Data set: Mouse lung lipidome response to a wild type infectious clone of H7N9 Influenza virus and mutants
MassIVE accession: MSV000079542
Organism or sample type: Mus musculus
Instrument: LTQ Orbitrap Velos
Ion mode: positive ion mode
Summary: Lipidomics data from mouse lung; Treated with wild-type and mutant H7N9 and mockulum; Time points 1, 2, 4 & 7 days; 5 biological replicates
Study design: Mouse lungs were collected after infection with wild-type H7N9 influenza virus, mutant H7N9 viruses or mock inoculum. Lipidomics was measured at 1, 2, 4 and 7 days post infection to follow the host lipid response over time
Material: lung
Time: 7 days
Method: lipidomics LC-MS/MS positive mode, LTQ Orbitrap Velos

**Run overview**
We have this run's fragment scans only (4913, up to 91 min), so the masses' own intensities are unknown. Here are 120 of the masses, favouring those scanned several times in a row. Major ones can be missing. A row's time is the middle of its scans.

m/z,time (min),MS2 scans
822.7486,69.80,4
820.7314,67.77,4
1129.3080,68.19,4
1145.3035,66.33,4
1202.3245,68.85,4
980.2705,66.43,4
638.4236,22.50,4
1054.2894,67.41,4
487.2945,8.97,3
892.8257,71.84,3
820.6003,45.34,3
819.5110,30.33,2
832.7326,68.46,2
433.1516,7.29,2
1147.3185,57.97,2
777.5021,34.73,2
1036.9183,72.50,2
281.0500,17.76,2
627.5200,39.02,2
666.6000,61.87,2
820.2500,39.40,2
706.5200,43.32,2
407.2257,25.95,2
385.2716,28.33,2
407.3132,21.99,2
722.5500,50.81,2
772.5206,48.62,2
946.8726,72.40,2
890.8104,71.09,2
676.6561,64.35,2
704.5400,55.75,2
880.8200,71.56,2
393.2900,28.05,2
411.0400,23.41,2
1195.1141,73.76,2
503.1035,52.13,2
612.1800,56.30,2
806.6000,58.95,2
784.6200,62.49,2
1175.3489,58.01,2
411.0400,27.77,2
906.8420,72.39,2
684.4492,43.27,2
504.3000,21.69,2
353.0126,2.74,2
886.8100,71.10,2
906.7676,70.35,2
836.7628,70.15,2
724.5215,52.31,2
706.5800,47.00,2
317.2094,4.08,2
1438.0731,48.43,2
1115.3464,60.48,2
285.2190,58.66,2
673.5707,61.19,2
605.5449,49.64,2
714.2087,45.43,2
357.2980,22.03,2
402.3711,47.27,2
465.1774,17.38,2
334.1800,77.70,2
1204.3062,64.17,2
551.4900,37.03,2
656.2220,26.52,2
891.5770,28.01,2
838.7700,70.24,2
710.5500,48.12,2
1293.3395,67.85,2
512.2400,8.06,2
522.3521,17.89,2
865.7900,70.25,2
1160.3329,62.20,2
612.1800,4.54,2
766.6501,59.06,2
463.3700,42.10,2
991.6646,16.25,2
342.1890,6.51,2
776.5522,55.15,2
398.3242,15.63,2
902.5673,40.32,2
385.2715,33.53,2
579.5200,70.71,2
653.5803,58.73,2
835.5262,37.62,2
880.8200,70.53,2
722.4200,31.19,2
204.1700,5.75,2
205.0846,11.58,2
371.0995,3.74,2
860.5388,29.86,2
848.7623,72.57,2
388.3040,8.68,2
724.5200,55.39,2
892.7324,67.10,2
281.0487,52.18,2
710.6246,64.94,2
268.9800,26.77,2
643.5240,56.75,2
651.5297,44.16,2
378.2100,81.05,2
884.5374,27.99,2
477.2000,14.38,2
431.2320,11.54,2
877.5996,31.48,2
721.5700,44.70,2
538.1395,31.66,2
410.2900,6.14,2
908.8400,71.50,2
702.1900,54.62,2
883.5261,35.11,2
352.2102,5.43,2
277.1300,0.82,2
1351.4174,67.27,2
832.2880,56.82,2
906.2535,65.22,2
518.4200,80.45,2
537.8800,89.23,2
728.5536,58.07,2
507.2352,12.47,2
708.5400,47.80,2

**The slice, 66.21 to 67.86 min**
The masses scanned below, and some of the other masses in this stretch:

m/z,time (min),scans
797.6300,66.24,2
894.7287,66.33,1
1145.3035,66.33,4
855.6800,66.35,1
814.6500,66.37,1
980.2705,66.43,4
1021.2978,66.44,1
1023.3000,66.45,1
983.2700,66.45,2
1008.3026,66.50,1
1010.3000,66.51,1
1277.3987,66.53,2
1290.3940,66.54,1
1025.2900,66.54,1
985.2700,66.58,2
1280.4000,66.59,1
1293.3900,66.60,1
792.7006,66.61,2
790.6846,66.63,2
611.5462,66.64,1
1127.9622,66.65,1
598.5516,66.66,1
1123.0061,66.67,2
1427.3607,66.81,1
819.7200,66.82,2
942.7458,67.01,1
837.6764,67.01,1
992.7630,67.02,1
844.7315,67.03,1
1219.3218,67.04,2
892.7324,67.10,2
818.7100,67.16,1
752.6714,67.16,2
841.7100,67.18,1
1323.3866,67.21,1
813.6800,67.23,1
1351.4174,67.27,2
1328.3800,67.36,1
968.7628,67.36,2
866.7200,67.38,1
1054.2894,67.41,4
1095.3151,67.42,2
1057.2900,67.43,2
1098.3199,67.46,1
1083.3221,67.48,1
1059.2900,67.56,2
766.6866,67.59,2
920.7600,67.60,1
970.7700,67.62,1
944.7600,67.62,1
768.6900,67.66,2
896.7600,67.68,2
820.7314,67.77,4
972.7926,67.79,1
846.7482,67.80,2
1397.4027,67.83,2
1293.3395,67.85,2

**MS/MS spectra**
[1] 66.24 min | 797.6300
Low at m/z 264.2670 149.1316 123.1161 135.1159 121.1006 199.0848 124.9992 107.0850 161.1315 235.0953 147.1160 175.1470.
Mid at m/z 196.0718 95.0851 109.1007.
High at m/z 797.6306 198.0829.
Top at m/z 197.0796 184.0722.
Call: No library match. Formula: undetermined. Small ions: 109.1007 C8H13+, 95.0851 C7H11+.

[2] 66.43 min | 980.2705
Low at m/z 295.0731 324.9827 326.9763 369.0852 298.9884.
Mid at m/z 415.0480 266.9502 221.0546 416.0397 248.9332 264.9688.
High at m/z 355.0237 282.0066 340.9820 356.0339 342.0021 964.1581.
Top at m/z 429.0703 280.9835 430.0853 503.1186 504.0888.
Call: Reads as siloxane background ion. A better scan would help confirm this. Estimated probability 0.93.

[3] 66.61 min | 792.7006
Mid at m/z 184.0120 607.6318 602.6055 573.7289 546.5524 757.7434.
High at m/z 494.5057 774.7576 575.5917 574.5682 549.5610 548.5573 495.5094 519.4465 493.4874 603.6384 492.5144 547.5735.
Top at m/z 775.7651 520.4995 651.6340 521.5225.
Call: Best ion formula, uncertain: C49H94NO6+.

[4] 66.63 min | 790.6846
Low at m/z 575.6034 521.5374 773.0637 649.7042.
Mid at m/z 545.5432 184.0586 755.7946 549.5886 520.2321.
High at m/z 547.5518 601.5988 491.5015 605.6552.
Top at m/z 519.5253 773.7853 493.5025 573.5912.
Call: Ion formula C49H92NO6+; adduct and structure open. A better scan would help confirm this.

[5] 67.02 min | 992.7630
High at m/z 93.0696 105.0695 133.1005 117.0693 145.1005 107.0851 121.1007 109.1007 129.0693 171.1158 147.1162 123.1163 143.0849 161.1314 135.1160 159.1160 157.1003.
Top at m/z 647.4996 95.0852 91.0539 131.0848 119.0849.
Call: triacylglycerol; TG 62:14; C65H98O6; [M+NH4]+. Sum composition; the individual chains are not resolved.
Assigned peaks:
- m/z 647.4996 C43H67O4+
- m/z 171.1158 C13H15+
- m/z 161.1314 C12H17+
- m/z 159.1160 C12H15+
- m/z 157.1003 C12H13+
- m/z 147.1162 C11H15+
- m/z 145.1005 C11H13+
- m/z 143.0849 C11H11+
- m/z 135.1160 C10H15+
- m/z 133.1005 C10H13+
- m/z 131.0848 C10H11+
- m/z 129.0693 C10H9+
- m/z 123.1163 C9H15+
- m/z 121.1007 C9H13+
- m/z 119.0849 C9H11+
- m/z 117.0693 C9H9+
- m/z 109.1007 C8H13+
- m/z 107.0851 C8H11+
- m/z 105.0695 C8H9+
- m/z 95.0852 C7H11+
- m/z 93.0696 C7H9+
- m/z 91.0539 C7H7+

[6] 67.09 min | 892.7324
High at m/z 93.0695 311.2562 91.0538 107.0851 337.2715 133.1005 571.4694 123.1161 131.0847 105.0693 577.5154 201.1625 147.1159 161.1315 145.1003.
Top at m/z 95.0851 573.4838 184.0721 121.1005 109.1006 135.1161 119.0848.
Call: [M+NH4]+ of TG 54:8, C57H94O6 (rule-based lipid annotation).
Assigned peaks:
- m/z 577.5154 C37H69O4+
- m/z 573.4838 C37H65O4+
- m/z 571.4694 C37H63O4+
- m/z 337.2715 C21H37O3+
- m/z 311.2562 C19H35O3+
- m/z 201.1625 C15H21+
- m/z 161.1315 C12H17+
- m/z 147.1159 C11H15+
- m/z 145.1003 C11H13+
- m/z 135.1161 C10H15+
- m/z 133.1005 C10H13+
- m/z 131.0847 C10H11+
- m/z 123.1161 C9H15+
- m/z 121.1005 C9H13+
- m/z 119.0848 C9H11+
- m/z 109.1006 C8H13+
- m/z 107.0851 C8H11+
- m/z 105.0693 C8H9+
- m/z 95.0851 C7H11+
- m/z 93.0695 C7H9+
- m/z 91.0538 C7H7+

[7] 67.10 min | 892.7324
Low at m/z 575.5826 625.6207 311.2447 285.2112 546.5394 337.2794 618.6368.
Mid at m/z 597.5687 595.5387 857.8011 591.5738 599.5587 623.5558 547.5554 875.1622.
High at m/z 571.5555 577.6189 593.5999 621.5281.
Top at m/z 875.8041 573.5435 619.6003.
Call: Best ion formula, uncertain: C57H98NO6+. Estimated probability 0.80.
Assigned peaks:
- m/z 623.5558 C39H75O5+
- m/z 621.5281 C38H71NO5+•
- m/z 619.6003 C41H79O3+
- m/z 599.5587 C37H75O5+
- m/z 595.5387 C41H71O2+
- m/z 593.5999 C43H77+
- m/z 573.5435 C35H73O5+

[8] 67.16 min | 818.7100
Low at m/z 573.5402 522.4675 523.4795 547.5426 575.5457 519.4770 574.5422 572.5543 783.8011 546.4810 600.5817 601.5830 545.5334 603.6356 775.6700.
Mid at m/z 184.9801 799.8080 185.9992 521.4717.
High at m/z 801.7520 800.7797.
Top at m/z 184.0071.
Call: Best ion formula, uncertain: C47H98N2O6P+. What was isolated is the M+1 isotope of that ion.

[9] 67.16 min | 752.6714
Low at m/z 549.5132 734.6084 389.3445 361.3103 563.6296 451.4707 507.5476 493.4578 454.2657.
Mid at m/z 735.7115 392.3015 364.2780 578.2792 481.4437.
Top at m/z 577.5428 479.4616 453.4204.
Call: Ion formula C46H90NO6+; adduct and structure open. A better scan would help confirm this.

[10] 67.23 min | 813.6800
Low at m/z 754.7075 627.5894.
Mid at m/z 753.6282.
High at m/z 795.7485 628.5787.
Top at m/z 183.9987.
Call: A weak lead: SM 42:2;O2, C47H93N2O6P, [M+H]+. A better scan would help confirm this. Estimated probability 0.66.
Assigned peaks:
- m/z 628.5787 C38H79NO3P+ (C9H15NO3 lost)
- m/z 183.9987 C3H7NO6P+

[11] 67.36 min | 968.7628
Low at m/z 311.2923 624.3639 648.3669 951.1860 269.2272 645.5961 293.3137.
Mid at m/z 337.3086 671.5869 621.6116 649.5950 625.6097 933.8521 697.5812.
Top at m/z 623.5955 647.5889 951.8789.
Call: Best ion formula, uncertain: C63H102NO6+.

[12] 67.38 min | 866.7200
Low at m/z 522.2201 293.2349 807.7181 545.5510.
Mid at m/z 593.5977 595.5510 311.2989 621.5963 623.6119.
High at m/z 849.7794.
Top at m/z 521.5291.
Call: Best ion formula, uncertain: C55H96NO6+.
Assigned peaks:
- m/z 623.6119 C44H79O+
- m/z 621.5963 C44H77O+
- m/z 593.5977 C43H77+
- m/z 521.5291 C35H69O2+

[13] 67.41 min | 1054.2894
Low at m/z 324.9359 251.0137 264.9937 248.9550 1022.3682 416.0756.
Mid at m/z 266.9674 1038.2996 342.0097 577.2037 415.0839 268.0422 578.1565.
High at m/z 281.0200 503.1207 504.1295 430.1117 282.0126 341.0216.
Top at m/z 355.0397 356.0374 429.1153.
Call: Reads as siloxane background ion. A better scan would help confirm this. Estimated probability 0.93.

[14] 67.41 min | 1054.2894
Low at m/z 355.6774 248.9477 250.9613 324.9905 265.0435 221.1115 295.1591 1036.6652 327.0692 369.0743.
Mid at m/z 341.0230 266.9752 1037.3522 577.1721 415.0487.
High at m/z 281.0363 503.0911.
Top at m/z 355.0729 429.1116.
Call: Reads as siloxane background ion. A better scan would help confirm this. Estimated probability 0.93.

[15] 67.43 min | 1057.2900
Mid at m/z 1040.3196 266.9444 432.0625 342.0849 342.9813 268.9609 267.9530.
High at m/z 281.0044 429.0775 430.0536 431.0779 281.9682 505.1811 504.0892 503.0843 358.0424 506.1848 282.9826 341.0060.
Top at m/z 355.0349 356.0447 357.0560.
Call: Reads as siloxane background ion. A better scan would help confirm this. Estimated probability 0.93.

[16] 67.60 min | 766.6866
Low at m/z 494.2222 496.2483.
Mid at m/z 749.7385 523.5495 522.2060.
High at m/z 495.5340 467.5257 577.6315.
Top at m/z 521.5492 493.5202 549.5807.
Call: Ion formula C47H92NO6+; adduct and structure open. Estimated probability 0.98. Likely class: Glycerolipids. A better scan would help confirm this.

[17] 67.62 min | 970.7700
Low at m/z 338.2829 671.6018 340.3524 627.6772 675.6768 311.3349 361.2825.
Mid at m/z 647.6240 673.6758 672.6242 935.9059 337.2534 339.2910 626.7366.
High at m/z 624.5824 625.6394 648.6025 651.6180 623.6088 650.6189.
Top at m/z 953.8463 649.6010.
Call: Best ion formula, uncertain: C63H102NO6+. What was isolated is the M+2 isotope of that ion.

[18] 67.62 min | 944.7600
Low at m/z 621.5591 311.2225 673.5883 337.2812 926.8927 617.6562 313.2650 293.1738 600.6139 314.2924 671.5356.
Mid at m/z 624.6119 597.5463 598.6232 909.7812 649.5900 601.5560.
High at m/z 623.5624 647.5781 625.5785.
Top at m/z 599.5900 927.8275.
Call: Best ion formula, uncertain: C61H102NO6+. A better scan would help confirm this.

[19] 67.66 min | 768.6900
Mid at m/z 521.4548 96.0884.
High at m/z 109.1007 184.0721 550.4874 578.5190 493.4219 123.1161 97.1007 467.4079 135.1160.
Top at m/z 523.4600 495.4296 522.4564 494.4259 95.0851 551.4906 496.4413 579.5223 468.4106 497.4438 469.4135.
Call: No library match. Formula: undetermined. Small ions: 135.1160 C10H15+, 123.1161 C9H15+, 109.1007 C8H13+, 97.1007 C7H13+, 95.0851 C7H11+.

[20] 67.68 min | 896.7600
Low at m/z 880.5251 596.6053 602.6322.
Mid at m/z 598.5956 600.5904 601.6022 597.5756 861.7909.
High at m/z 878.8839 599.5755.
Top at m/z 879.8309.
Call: Best ion formula, uncertain: C55H103NNaO6+. This ion alone may not settle the call. Much of the strong signal is not assigned to this ion.

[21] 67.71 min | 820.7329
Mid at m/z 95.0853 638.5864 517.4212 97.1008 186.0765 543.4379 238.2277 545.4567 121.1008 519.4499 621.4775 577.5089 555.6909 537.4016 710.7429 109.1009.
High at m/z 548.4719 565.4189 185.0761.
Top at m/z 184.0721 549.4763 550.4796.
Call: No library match. Formula: undetermined. Small ions: 121.1008 C9H13+, 109.1009 C8H13+, 97.1008 C7H13+, 95.0853 C7H11+.

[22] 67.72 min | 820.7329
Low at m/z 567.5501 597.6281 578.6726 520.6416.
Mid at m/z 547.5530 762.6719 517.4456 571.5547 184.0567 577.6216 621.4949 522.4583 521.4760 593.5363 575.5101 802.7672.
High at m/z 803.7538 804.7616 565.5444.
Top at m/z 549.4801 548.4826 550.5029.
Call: Best ion formula, uncertain: C51H98NO6+.

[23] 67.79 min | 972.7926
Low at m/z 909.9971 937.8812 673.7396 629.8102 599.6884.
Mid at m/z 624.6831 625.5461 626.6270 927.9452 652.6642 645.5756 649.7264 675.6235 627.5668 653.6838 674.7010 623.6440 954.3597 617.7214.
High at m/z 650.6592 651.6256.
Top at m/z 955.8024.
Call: Best ion formula, uncertain: C63H106NO6+.

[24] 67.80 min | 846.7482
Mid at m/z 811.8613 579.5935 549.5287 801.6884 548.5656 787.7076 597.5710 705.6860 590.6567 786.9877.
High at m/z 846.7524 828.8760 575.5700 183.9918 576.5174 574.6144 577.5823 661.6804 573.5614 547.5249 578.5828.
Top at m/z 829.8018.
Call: Best ion formula, uncertain: C53H100NO6+.

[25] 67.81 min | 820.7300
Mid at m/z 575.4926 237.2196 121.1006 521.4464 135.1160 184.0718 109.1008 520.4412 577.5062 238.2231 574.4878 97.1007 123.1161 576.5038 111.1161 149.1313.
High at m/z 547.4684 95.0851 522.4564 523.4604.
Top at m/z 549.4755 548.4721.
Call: Best ion formula, uncertain: C51H98NO6+. A better scan would help confirm this.

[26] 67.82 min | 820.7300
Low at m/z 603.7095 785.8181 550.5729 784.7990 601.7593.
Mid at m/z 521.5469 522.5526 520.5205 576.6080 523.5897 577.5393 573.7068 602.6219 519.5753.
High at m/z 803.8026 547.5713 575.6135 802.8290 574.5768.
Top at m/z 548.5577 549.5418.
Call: Best ion formula, uncertain: C51H98NO6+. A better scan would help confirm this.

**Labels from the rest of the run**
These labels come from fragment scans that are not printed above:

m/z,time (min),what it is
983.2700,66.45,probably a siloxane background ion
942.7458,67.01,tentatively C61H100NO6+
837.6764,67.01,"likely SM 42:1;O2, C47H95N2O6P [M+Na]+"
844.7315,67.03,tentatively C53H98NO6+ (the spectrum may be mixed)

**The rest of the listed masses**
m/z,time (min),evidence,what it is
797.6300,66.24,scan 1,unlabelled
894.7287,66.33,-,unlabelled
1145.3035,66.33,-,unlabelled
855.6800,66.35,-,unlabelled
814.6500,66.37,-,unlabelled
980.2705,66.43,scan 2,probably a siloxane background ion
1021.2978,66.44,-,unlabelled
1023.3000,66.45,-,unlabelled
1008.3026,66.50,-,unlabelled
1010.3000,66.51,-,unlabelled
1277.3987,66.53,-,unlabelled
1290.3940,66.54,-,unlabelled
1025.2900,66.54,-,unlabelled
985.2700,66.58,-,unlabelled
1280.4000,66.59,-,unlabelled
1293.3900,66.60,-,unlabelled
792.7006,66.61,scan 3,tentatively C49H94NO6+
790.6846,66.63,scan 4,probably C49H92NO6+
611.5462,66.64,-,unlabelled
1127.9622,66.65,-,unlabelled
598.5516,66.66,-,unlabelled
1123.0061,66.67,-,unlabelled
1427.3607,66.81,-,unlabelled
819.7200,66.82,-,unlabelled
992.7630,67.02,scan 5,"TG 62:14, C65H98O6 [M+NH4]+"
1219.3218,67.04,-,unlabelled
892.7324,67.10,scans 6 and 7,"TG 54:8, C57H94O6 [M+NH4]+"
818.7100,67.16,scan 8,perhaps an isotope peak of C47H98N2O6P+
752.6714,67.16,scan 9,probably C46H90NO6+
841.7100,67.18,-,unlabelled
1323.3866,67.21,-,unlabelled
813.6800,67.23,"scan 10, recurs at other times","tentatively SM 42:2;O2, C47H93N2O6P [M+H]+ (perhaps background, or a peak's tail)"
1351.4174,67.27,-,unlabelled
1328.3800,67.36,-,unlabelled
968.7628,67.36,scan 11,tentatively C63H102NO6+
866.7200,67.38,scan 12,tentatively C55H96NO6+
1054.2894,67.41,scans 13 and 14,probably a siloxane background ion
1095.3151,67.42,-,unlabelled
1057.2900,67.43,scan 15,probably a siloxane background ion
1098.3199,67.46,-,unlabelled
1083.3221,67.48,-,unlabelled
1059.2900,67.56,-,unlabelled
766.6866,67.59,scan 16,probably C47H92NO6+
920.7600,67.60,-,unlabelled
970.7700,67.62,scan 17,perhaps an isotope peak of C63H102NO6+
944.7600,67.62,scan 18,tentatively C61H102NO6+
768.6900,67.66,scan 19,unlabelled
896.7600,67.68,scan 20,tentatively C55H103NNaO6+ (the spectrum may be mixed)
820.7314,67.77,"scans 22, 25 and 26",tentatively C51H98NO6+
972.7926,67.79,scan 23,tentatively C63H106NO6+
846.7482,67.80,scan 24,tentatively C53H100NO6+
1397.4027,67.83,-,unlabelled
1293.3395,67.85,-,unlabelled